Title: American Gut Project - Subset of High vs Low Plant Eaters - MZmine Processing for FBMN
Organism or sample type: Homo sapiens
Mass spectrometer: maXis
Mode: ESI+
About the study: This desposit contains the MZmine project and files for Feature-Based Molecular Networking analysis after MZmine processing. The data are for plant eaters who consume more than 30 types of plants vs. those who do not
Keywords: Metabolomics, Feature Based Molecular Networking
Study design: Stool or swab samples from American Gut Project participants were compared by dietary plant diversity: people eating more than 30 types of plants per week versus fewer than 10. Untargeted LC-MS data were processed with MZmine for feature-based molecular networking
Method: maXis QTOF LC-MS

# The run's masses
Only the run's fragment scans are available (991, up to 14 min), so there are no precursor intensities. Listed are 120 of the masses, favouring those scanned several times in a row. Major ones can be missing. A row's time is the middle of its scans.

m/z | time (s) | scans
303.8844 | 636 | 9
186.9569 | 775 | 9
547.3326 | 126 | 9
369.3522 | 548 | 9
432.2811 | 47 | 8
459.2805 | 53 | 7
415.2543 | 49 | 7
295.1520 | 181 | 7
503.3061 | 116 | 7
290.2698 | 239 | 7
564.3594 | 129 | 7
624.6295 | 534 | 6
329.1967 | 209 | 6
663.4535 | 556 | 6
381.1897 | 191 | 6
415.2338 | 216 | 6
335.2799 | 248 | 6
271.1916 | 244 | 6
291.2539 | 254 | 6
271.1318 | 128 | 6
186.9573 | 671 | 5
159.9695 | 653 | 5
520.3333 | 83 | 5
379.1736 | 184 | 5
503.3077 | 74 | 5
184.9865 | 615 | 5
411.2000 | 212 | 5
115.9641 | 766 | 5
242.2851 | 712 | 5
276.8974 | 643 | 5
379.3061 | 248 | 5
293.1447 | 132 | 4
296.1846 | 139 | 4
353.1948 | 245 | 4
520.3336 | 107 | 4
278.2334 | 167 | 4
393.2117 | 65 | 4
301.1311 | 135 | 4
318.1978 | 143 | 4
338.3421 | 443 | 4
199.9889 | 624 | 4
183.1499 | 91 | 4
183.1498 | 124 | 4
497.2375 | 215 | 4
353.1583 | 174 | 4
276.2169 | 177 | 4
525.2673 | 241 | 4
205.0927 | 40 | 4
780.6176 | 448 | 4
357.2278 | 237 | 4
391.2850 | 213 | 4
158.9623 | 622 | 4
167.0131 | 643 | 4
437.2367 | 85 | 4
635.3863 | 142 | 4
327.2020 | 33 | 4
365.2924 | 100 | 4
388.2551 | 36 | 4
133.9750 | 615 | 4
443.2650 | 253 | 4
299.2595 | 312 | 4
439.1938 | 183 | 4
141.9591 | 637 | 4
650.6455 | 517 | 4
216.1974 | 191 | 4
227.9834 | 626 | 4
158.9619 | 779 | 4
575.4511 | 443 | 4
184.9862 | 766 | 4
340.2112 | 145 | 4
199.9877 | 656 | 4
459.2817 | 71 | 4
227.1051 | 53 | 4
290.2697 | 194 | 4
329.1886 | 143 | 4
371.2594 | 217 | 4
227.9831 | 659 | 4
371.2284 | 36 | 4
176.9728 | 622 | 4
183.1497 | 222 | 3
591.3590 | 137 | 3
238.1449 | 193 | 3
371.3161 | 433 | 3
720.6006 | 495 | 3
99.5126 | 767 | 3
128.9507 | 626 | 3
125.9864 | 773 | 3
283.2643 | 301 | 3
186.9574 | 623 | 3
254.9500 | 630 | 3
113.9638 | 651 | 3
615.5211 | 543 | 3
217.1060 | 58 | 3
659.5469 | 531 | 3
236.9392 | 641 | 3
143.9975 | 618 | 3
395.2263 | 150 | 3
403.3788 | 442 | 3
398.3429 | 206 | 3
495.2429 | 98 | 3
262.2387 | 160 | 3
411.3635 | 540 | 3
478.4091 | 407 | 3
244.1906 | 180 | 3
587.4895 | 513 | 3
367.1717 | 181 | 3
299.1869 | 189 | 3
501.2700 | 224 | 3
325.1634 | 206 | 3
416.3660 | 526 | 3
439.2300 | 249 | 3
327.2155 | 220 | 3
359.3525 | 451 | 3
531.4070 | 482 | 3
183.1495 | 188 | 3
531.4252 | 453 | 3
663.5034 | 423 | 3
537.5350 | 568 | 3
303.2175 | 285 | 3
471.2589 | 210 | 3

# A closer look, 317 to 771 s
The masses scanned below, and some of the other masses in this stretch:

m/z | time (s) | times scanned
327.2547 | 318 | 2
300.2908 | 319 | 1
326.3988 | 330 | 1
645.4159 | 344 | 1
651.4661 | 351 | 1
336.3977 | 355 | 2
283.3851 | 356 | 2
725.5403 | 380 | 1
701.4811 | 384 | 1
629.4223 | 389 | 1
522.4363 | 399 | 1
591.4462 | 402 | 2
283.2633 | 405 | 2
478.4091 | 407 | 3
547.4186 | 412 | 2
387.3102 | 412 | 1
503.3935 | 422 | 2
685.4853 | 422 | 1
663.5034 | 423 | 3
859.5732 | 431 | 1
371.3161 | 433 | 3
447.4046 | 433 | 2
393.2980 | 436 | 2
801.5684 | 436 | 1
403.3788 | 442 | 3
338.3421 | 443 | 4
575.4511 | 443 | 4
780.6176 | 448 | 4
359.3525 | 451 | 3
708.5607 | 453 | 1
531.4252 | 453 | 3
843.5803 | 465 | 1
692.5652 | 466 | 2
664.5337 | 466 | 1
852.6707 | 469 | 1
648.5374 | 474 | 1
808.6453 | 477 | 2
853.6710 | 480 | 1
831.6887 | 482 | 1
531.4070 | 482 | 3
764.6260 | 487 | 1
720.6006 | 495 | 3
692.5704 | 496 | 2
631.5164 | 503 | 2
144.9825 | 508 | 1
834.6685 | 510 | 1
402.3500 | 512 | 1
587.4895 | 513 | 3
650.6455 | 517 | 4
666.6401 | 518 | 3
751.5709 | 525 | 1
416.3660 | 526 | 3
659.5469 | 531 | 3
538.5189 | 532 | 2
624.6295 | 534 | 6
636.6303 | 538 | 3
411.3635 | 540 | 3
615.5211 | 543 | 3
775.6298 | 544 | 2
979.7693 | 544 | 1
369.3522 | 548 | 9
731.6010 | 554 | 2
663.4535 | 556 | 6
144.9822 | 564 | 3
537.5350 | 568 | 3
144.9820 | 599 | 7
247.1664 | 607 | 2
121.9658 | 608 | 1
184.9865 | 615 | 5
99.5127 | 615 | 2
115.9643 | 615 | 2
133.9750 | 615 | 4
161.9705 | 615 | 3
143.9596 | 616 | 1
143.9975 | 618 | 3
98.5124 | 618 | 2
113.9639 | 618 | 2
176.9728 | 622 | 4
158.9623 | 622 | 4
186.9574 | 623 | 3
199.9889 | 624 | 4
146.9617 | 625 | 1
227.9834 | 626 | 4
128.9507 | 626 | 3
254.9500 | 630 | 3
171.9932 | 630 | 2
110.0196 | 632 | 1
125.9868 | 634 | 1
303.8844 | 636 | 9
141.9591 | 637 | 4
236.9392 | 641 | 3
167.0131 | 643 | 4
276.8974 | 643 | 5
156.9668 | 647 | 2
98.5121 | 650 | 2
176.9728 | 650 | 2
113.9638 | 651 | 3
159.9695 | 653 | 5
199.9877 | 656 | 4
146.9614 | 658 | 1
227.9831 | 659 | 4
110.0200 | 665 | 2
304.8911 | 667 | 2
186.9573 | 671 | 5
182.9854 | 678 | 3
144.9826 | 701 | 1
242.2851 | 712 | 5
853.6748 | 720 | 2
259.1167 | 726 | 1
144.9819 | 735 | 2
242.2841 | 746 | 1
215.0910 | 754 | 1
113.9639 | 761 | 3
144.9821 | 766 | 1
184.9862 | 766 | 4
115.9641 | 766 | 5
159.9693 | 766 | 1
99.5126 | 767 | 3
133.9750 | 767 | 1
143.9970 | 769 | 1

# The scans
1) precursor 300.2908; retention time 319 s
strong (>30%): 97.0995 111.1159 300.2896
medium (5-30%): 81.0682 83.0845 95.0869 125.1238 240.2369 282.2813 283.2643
Composition C18H38NO2+; not identified further.

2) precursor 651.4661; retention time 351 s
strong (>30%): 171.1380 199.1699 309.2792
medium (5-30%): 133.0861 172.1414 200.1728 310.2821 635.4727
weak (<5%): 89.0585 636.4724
C34H67O11+; most likely C34H66O11 as [M+H]+. No structure assigned.
Peak formulas, by exact mass:
309.2792 C20H37O2+
199.1699 C12H23O2+
171.1380 C10H19O2+
133.0861 C6H13O3+
Structure candidates for C34H66O11 [M+H]+, most likely first:
CCCCCCCCCC(=O)OCCOCCOCCOCCOCCOCCOCCOCCOC(=O)CCCCCCC 0.19
CCCCCCCCC=CCCCCCCCC(=O)OCCOCCOCCOCCOCCOCCOCCOCCOO (in silico) 0.03
CCCCCCC(O)CC=CCCCCCCCC(=O)OCCOCCOCCOCCOCCOCCOCCOCCO (in silico) 0.03
not listed 0.75

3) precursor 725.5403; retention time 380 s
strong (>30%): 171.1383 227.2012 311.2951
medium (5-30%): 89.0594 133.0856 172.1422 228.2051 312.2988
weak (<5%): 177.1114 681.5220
Tentatively CCCCCCCCCCCCCCCCCC(=O)OCCOCCOCCOCCOCCOCCOCCOCCOCCOCCO or a related isomer (C38H76O12, [M+H]+).
Peak formulas, by exact mass:
311.2951 C20H39O2+
227.2012 C14H27O2+
177.1114 C8H17O4+
171.1383 C10H19O2+
133.0856 C6H13O3+
89.0594 C4H9O2+

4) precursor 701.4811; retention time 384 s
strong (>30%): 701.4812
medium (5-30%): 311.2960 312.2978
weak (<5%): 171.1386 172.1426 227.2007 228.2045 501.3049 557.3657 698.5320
C36H70NaO11+; most likely C36H70O11 as [M+Na]+. No structure assigned.
Peak formulas, by exact mass:
701.4812 C36H70NaO11+ (precursor)
557.3657 C28H54NaO9+
501.3049 C24H46NaO9+
311.2960 C20H39O2+
227.2007 C14H27O2+
171.1386 C10H19O2+
Structure candidates for C36H70O11 [M+Na]+, most likely first:
CCCCCCCCCCCC(=O)OCCOCCOCCOCCOCCOCCOCCOCCOC(=O)CCCCCCC 0.45
CCCCCCCCCCCC(=O)OCCOCCOCCOCCOCCOCCOCCOCCOC(=O)C(CC)CCCC 0.18
not listed 0.37

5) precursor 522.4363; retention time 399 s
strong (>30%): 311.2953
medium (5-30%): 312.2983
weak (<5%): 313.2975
Composition C28H60NO7+; not identified further. Much of the strong signal is not assigned to this ion.

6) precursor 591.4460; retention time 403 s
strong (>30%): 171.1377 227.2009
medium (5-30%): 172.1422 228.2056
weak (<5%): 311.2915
Likely CCCCCCCCCCCC(=O)OCCOCCOCCOCCOCCOCCOC(=O)CCCCCCC or a close isomer (C32H62O9, [M+H]+).
Peak formulas, by exact mass:
227.2009 C14H27O2+
171.1377 C10H19O2+

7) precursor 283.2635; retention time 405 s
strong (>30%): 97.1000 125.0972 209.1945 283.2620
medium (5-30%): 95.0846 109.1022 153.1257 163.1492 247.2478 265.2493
Composition C18H35O2+; not identified further.

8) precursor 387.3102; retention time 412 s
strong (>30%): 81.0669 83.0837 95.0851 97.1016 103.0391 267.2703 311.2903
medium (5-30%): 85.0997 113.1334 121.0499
Tentative composition C22H43O5+.

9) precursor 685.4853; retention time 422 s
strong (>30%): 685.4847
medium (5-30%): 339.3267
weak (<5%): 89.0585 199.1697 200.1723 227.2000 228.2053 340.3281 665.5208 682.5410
Tentatively CCCCCCCCCCCC(=O)OCCOCCOCCOCCOCCOCCOCCOC(=O)CCCCCCCCC or a related isomer (C36H70O10, [M+Na]+).
Peak formulas, by exact mass:
685.4847 C36H70NaO10+ (precursor)
339.3267 C22H43O2+
227.2000 C14H27O2+
199.1697 C12H23O2+

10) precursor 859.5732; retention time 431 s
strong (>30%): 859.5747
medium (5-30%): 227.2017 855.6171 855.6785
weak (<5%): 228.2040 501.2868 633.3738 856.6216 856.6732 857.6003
Not annotated.

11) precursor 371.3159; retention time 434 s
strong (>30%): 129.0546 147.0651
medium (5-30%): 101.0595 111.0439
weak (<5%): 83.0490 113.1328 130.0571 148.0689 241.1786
Di(2-ethylhexyl) adipate, C22H42O4, [M+H]+, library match (level 2). SMILES CCCCC(CC)COC(=O)CCCCC(=O)OCC(CC)CCCC A positional isomer or stereoisomer could give the same spectrum.
Peak formulas, by exact mass:
241.1786 C14H25O3+ (piece *C(=O)CCCCC(=O)OCC(CC)CCCC)
147.0651 C6H11O4+
129.0546 C6H9O3+
111.0439 C6H7O2+
101.0595 C5H9O2+

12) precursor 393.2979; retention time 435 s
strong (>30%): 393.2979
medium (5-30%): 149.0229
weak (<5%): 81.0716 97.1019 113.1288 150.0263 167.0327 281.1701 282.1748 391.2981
Elutes with scan 11, and together they fit one molecule, C22H42O4, as [M+H]+ there and [M+Na]+ here. That would make the ion C22H42NaO4+.

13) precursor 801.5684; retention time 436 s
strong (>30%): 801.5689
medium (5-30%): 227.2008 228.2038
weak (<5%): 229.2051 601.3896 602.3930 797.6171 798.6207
Tentatively CCCCCCCCCCCC(=O)OCCOCCOCCOCCOCCOCCOCCOCCOCCOC(=O)CCCCCCCCCCC or a related isomer (C42H82O12, [M+Na]+). Likely class: Glycerolipids.
Peak formulas, by exact mass:
801.5689 C42H82NaO12+ (precursor)
601.3896 C30H58NaO10+
227.2008 C14H27O2+

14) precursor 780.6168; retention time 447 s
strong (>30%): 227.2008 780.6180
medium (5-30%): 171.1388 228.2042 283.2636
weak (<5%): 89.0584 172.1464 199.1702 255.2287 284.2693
Tentative composition C42H86NO11+.
Peak formulas, by exact mass:
780.6180 C42H86NO11+ (precursor)
283.2636 C18H35O2+
227.2008 C14H27O2+
171.1388 C10H19O2+
Structure candidates for C42H82O11 [M+NH4]+, most likely first:
CCCCCCCCCCCCCC(=O)OCCOCCOCCOCCOCCOCCOCCOCCOC(=O)CCCCCCCCCCC (in silico) 0.14
not listed 0.86

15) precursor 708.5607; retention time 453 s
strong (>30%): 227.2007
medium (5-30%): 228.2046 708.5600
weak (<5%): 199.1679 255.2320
Tentatively CCCCCCCCCCCC(=O)OCCOCCOCCOCCOCCOCCOCCOC(=O)CCCCCCCCCCC or a related isomer (C38H74O10, [M+NH4]+).
Peak formulas, by exact mass:
708.5600 C38H78NO10+ (precursor)
227.2007 C14H27O2+

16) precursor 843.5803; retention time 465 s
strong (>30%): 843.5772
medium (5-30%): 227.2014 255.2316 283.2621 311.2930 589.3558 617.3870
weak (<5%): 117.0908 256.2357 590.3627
Unknown.

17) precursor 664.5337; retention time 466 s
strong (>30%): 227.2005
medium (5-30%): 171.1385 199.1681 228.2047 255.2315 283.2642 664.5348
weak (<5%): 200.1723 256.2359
Tentatively CCCCCCCCCCCCCCCC(=O)OCCOCCOCCOCCOCCOCCOC(=O)CCCCCCC or a related isomer (C36H70O9, [M+NH4]+).
Peak formulas, by exact mass:
664.5348 C36H74NO9+ (precursor)
283.2642 C18H35O2+
255.2315 C16H31O2+
227.2005 C14H27O2+
199.1681 C12H23O2+
171.1385 C10H19O2+
Structure candidates for C36H70O9 [M+NH4]+, most likely first:
CCCCCCCCCCCCCCCC(=O)OCCOCCOCCOCCOCCOCCOC(=O)CCCCCCC 0.26
CCCCCCCCCCCC(=O)OCCOCCOCCOCCOCCOCCOC(=O)CCCCCCCCCCC 0.26
CCCCCCCCCCCCCC(=O)OCCOCCOCCOCCOCCOCCOC(=O)CCCCCCCCC (in silico) 0.04
not listed 0.44

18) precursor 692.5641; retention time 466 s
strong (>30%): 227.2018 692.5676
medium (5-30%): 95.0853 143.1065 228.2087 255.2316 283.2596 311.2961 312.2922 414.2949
Fragments with one fitting formula: 95.0853 C7H11+.

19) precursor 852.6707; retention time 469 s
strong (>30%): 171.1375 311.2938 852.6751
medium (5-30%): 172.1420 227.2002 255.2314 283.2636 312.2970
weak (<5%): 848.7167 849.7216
C46H94NO12+; most likely C46H90O12 as [M+NH4]+. No structure assigned. A better scan would help confirm this.
Peak formulas, by exact mass:
852.6751 C46H94NO12+ (precursor)
311.2938 C20H39O2+
283.2636 C18H35O2+
255.2314 C16H31O2+
227.2002 C14H27O2+
171.1375 C10H19O2+
Structure candidates for C46H90O12 [M+NH4]+, most likely first:
CCCCCCCCCCCCCCCC(=O)OCCOCCOCCOCCOCCOCCOCCOCCOCCOC(=O)CCCCCCCCCCC 0.39
CCCCCCCCCCCCCC(=O)OCCOCCOCCOCCOCCOCCOCCOCCOCCOC(=O)CCCCCCCCCCCCC (in silico) 0.05
not listed 0.56

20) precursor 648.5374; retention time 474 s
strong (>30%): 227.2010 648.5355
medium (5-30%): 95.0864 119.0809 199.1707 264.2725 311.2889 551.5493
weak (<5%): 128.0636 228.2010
Fragments with one fitting formula: 119.0809 C4H11N2O2+.

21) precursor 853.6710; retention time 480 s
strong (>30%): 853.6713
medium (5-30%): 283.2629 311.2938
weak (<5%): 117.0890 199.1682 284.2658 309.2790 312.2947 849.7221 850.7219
Tentatively CCCCCCCCCCCCCCCCCC(=O)OCCOCCOCCOCCOCCOCCOCCOC(=O)CCCCCCCCCCCCCCC or a related isomer (C48H94O10, [M+Na]+). Another ion of the same compound would help confirm this.
Peak formulas, by exact mass:
853.6713 C48H94NaO10+ (precursor)
311.2938 C20H39O2+
309.2790 C20H37O2+
283.2629 C18H35O2+
199.1682 C12H23O2+

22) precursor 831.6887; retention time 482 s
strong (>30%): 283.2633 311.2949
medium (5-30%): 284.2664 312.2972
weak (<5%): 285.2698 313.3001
Elutes with scan 21, and the two masses fit one molecule, C48H94O10, as [M+Na]+ there and [M+H]+ here. That would make the ion C48H95O10+.
Peak formulas, by exact mass:
311.2949 C20H39O2+
283.2633 C18H35O2+

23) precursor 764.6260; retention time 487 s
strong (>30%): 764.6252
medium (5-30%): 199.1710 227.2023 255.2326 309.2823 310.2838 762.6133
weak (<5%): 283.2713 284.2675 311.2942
Unknown.

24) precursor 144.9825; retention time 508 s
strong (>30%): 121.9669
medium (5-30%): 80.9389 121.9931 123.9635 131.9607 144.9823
Likely inorganic or metal-containing ion.

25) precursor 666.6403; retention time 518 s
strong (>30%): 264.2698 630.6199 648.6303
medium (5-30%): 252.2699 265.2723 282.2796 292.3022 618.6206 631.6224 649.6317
C42H84NO4+; most likely C42H83NO4 as [M+H]+. No structure assigned. Likely class: Organooxygen compounds.
Peak formulas, by exact mass:
648.6303 C42H82NO3+ loss of H2O
630.6199 C42H80NO2+ loss of 2 H2O
618.6206 C41H80NO2+ loss of CH4O2
282.2796 C18H36NO+
264.2698 C18H34N+
252.2699 C17H34N+

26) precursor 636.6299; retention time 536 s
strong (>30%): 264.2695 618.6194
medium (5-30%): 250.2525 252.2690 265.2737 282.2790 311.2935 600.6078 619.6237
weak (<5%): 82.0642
Cer 18:1;O2/23:0, C41H81NO3, [M+H]+; ceramide by its class-specific fragments. Double-bond positions are not determined.
Peak formulas, by exact mass:
618.6194 C41H80NO2+ loss of H2O
600.6078 C41H78NO+ loss of 2 H2O
311.2935 C20H39O2+
282.2790 C18H36NO+
264.2695 C18H34N+
252.2690 C17H34N+
250.2525 C17H32N+
82.0642 C5H8N+

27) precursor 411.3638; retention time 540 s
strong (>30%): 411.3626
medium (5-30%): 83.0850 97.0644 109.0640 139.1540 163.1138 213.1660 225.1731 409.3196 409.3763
Tentative composition C29H47O+. A better scan would help confirm this.

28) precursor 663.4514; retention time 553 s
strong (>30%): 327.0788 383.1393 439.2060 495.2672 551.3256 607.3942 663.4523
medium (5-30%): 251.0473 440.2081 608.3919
Likely Tris(2,4-di-tert-butylphenyl)phosphate, CC(C)(C)c1ccc(OP(=O)(Oc2ccc(C(C)(C)C)cc2C(C)(C)C)Oc2ccc(C(C)(C)C)cc2C(C)(C)C)c(C(C)(C)C)c1 (C42H63O4P, [M+H]+). Likely class: Organic phosphoric acids and derivatives.
Peak formulas, by exact mass:
663.4523 C42H64O4P+ (precursor)
551.3256 C34H48O4P+
495.2672 C30H40O4P+
383.1393 C22H24O4P+
251.0473 C12H12O4P+
Structure candidates for C42H63O4P [M+H]+, most likely first:
Tris(2,4-di-tert-butylphenyl)phosphate, CC(C)(C)c1ccc(OP(=O)(Oc2ccc(C(C)(C)C)cc2C(C)(C)C)Oc2ccc(C(C)(C)C)cc2C(C)(C)C)c(C(C)(C)C)c1 0.80
not listed 0.20

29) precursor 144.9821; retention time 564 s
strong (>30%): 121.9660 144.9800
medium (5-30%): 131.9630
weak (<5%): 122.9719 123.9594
Likely inorganic or metal-containing ion.

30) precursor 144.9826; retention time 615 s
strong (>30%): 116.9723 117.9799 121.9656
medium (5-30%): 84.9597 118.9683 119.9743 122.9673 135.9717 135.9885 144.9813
Likely inorganic or metal-containing ion.

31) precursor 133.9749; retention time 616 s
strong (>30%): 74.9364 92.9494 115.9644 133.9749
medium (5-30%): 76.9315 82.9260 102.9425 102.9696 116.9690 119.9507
Likely inorganic or metal-containing ion.

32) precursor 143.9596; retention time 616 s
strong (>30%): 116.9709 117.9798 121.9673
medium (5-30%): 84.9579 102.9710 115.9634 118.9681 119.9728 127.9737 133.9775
Likely inorganic or metal-containing ion.

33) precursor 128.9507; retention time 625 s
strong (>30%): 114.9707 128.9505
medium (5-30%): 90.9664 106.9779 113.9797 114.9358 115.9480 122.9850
Tentative composition C2H3Cl2O2+. A better scan would help confirm this.

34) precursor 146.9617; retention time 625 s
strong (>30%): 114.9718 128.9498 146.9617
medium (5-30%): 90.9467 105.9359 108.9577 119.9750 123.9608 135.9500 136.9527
Likely inorganic or metal-containing ion.

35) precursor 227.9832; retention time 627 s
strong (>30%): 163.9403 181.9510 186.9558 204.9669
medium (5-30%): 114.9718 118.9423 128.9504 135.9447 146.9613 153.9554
Likely inorganic or metal-containing ion.

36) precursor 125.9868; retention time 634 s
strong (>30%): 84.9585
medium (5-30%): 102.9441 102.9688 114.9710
Likely inorganic or metal-containing ion.

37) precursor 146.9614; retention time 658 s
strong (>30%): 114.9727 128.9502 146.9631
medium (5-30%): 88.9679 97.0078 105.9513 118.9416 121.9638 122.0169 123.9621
Likely inorganic or metal-containing ion.

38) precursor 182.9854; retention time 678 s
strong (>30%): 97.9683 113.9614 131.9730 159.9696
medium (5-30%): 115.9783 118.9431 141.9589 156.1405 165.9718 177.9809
Likely inorganic or metal-containing ion.

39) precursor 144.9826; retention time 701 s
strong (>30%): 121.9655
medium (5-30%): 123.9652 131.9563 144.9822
Likely inorganic or metal-containing ion.

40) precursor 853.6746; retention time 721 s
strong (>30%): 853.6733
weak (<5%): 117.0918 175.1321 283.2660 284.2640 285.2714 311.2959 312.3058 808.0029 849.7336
Composition C48H94NaO10+; not identified further. Another ion of the same compound would help confirm this.

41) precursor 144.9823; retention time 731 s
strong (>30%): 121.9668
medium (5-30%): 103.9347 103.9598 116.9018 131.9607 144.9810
Reads as iron adduct ion (FeC3H7NO2+).

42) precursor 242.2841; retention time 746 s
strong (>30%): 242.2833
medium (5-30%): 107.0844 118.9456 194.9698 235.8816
Composition C16H36N+; not identified further.

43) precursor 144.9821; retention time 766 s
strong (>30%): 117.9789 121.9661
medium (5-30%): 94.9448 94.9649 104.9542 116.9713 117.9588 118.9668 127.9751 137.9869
Likely inorganic or metal-containing ion.

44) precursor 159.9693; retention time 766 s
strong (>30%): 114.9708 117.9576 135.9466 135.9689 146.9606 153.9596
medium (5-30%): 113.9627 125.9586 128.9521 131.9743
Likely inorganic or metal-containing ion.

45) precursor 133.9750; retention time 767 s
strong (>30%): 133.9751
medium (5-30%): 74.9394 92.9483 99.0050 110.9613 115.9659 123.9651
Likely inorganic or metal-containing ion.

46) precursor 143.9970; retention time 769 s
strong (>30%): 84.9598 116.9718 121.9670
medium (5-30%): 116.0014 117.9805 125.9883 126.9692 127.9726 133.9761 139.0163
Likely inorganic or metal-containing ion.

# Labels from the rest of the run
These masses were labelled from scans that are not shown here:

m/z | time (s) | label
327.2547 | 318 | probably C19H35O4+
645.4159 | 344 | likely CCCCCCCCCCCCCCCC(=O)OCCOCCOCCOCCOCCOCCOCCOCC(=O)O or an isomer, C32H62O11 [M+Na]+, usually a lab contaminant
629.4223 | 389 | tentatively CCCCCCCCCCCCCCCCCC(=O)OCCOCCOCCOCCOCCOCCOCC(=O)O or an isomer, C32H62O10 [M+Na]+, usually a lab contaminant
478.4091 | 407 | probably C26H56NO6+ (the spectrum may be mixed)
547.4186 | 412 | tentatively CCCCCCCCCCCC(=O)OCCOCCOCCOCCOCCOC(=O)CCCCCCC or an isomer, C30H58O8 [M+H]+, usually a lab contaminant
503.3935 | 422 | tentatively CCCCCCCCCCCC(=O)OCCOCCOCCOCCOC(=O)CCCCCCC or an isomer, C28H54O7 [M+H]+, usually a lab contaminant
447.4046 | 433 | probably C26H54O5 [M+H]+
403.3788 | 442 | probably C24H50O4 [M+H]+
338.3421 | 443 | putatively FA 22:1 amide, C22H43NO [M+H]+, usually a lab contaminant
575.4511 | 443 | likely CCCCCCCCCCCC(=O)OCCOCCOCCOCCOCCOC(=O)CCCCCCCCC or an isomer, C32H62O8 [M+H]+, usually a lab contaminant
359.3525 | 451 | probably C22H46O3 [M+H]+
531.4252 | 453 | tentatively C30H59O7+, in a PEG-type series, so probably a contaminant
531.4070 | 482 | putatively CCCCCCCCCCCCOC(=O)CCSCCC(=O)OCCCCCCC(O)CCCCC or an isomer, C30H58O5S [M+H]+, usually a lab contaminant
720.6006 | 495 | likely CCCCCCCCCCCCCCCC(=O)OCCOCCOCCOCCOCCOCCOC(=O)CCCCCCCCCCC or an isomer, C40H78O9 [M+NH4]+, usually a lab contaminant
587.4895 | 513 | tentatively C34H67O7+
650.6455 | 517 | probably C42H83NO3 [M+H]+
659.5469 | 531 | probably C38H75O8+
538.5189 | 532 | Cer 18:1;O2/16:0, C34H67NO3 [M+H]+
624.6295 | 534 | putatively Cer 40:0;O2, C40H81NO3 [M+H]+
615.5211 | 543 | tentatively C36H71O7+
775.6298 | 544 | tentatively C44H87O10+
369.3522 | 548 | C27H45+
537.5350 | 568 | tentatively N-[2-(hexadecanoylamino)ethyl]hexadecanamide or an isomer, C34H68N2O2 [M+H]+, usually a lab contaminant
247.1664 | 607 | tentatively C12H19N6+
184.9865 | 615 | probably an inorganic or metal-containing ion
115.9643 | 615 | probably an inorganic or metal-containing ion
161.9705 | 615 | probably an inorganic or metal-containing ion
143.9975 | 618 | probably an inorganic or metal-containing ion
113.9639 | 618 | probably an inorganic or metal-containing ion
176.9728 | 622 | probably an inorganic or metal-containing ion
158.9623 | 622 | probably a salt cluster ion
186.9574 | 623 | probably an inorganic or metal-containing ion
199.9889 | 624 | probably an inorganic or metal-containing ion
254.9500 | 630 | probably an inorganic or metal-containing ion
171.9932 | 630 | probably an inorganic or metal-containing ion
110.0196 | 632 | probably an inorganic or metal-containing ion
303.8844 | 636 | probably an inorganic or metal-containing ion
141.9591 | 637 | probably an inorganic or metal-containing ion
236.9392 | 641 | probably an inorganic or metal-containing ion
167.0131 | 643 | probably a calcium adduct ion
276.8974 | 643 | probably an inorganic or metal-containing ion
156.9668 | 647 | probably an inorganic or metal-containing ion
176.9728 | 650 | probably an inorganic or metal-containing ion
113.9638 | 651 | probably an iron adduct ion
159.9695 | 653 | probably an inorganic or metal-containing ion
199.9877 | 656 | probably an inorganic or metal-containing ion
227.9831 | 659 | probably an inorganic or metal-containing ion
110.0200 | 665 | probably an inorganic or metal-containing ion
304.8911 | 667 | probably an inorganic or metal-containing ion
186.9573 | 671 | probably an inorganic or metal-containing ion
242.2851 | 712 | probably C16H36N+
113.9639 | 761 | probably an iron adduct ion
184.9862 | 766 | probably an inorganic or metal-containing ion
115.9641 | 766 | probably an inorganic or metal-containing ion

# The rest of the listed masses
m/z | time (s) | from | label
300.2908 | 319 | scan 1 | probably C18H38NO2+
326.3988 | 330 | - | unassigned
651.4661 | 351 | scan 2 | probably C34H66O11 [M+H]+
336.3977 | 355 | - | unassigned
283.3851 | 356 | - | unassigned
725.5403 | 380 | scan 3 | tentatively CCCCCCCCCCCCCCCCCC(=O)OCCOCCOCCOCCOCCOCCOCCOCCOCCOCCO or an isomer, C38H76O12 [M+H]+, usually a lab contaminant
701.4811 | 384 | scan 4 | probably C36H70O11 [M+Na]+
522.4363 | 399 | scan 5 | probably C28H60NO7+ (the spectrum may be mixed)
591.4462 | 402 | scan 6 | likely CCCCCCCCCCCC(=O)OCCOCCOCCOCCOCCOCCOC(=O)CCCCCCC or an isomer, C32H62O9 [M+H]+, usually a lab contaminant
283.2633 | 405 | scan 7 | probably C18H35O2+
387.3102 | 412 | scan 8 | tentatively C22H43O5+
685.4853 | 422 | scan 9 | tentatively CCCCCCCCCCCC(=O)OCCOCCOCCOCCOCCOCCOCCOC(=O)CCCCCCCCC or an isomer, C36H70O10 [M+Na]+, usually a lab contaminant
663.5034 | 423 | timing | probably [M+H]+ of the molecule that gives 685.4853 (C36H70O10), usually a lab contaminant
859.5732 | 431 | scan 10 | unassigned
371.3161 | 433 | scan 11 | putatively Di(2-ethylhexyl) adipate, C22H42O4 [M+H]+, usually a lab contaminant
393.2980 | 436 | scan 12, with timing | probably [M+Na]+ of the molecule that gives 371.3161 (putatively Di(2-ethylhexyl) adipate), usually a lab contaminant
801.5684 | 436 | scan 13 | tentatively CCCCCCCCCCCC(=O)OCCOCCOCCOCCOCCOCCOCCOCCOCCOC(=O)CCCCCCCCCCC or an isomer, C42H82O12 [M+Na]+, usually a lab contaminant
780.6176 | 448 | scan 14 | tentatively C42H86NO11+
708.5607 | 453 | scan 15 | tentatively CCCCCCCCCCCC(=O)OCCOCCOCCOCCOCCOCCOCCOC(=O)CCCCCCCCCCC or an isomer, C38H74O10 [M+NH4]+, usually a lab contaminant
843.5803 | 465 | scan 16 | unassigned
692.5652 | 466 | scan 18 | unassigned
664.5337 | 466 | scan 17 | tentatively CCCCCCCCCCCCCCCC(=O)OCCOCCOCCOCCOCCOCCOC(=O)CCCCCCC or an isomer, C36H70O9 [M+NH4]+, usually a lab contaminant
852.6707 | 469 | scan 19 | probably C46H90O12 [M+NH4]+
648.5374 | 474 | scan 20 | unassigned
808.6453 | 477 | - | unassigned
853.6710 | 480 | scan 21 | tentatively CCCCCCCCCCCCCCCCCC(=O)OCCOCCOCCOCCOCCOCCOCCOC(=O)CCCCCCCCCCCCCCC or an isomer, C48H94O10 [M+Na]+, usually a lab contaminant
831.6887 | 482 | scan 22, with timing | probably [M+H]+ of the molecule that gives 853.6710 (C48H94O10), usually a lab contaminant
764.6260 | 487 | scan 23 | unassigned
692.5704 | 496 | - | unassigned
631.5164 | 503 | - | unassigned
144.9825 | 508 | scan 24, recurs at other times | probably an inorganic or metal-containing ion (perhaps background, or a peak's tail)
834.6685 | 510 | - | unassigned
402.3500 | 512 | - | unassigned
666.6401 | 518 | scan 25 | probably C42H83NO4 [M+H]+
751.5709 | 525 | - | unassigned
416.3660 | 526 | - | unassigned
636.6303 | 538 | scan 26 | Cer 18:1;O2/23:0, C41H81NO3 [M+H]+
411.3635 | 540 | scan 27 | tentatively C29H47O+
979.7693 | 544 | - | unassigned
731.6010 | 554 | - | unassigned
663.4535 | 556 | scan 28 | likely Tris(2,4-di-tert-butylphenyl)phosphate, C42H63O4P [M+H]+, usually a lab contaminant
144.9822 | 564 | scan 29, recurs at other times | probably an inorganic or metal-containing ion (perhaps background, or a peak's tail)
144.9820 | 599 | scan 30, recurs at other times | probably an inorganic or metal-containing ion (perhaps background, or a peak's tail)
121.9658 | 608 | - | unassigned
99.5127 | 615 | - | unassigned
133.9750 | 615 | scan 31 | probably an inorganic or metal-containing ion
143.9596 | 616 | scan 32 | probably an inorganic or metal-containing ion
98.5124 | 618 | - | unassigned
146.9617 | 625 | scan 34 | probably an inorganic or metal-containing ion
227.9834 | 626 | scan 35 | probably an inorganic or metal-containing ion
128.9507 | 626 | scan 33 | tentatively C2H3Cl2O2+
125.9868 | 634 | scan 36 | probably an inorganic or metal-containing ion
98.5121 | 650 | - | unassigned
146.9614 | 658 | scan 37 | probably an inorganic or metal-containing ion
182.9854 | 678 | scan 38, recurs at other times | probably an inorganic or metal-containing ion (perhaps background, or a peak's tail)
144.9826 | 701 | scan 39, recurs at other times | probably an inorganic or metal-containing ion (perhaps background, or a peak's tail)
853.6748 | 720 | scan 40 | probably C48H94NaO10+
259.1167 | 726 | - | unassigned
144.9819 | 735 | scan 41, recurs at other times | probably an iron adduct ion (perhaps background, or a peak's tail)
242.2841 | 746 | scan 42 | probably C16H36N+
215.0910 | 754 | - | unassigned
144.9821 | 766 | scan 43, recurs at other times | probably an inorganic or metal-containing ion (perhaps background, or a peak's tail)
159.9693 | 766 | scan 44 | probably an inorganic or metal-containing ion
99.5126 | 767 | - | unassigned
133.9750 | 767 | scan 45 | probably an inorganic or metal-containing ion
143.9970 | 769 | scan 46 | probably an inorganic or metal-containing ion

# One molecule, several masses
- At 422 s, 2 masses probably come from one molecule, tentatively CCCCCCCCCCCC(=O)OCCOCCOCCOCCOCCOCCOCCOC(=O)CCCCCCCCC or an isomer (C36H70O10), usually a lab contaminant: 685.4853 [M+Na]+ and 663.5034 [M+H]+.
- At 433 s, 2 masses probably come from one molecule, putatively Di(2-ethylhexyl) adipate (C22H42O4), usually a lab contaminant: 371.3161 [M+H]+ and 393.2980 [M+Na]+.
- At 480 s, 2 masses probably come from one molecule, tentatively CCCCCCCCCCCCCCCCCC(=O)OCCOCCOCCOCCOCCOCCOCCOC(=O)CCCCCCCCCCCCCCC or an isomer (C48H94O10), usually a lab contaminant: 853.6710 [M+Na]+ and 831.6887 [M+H]+.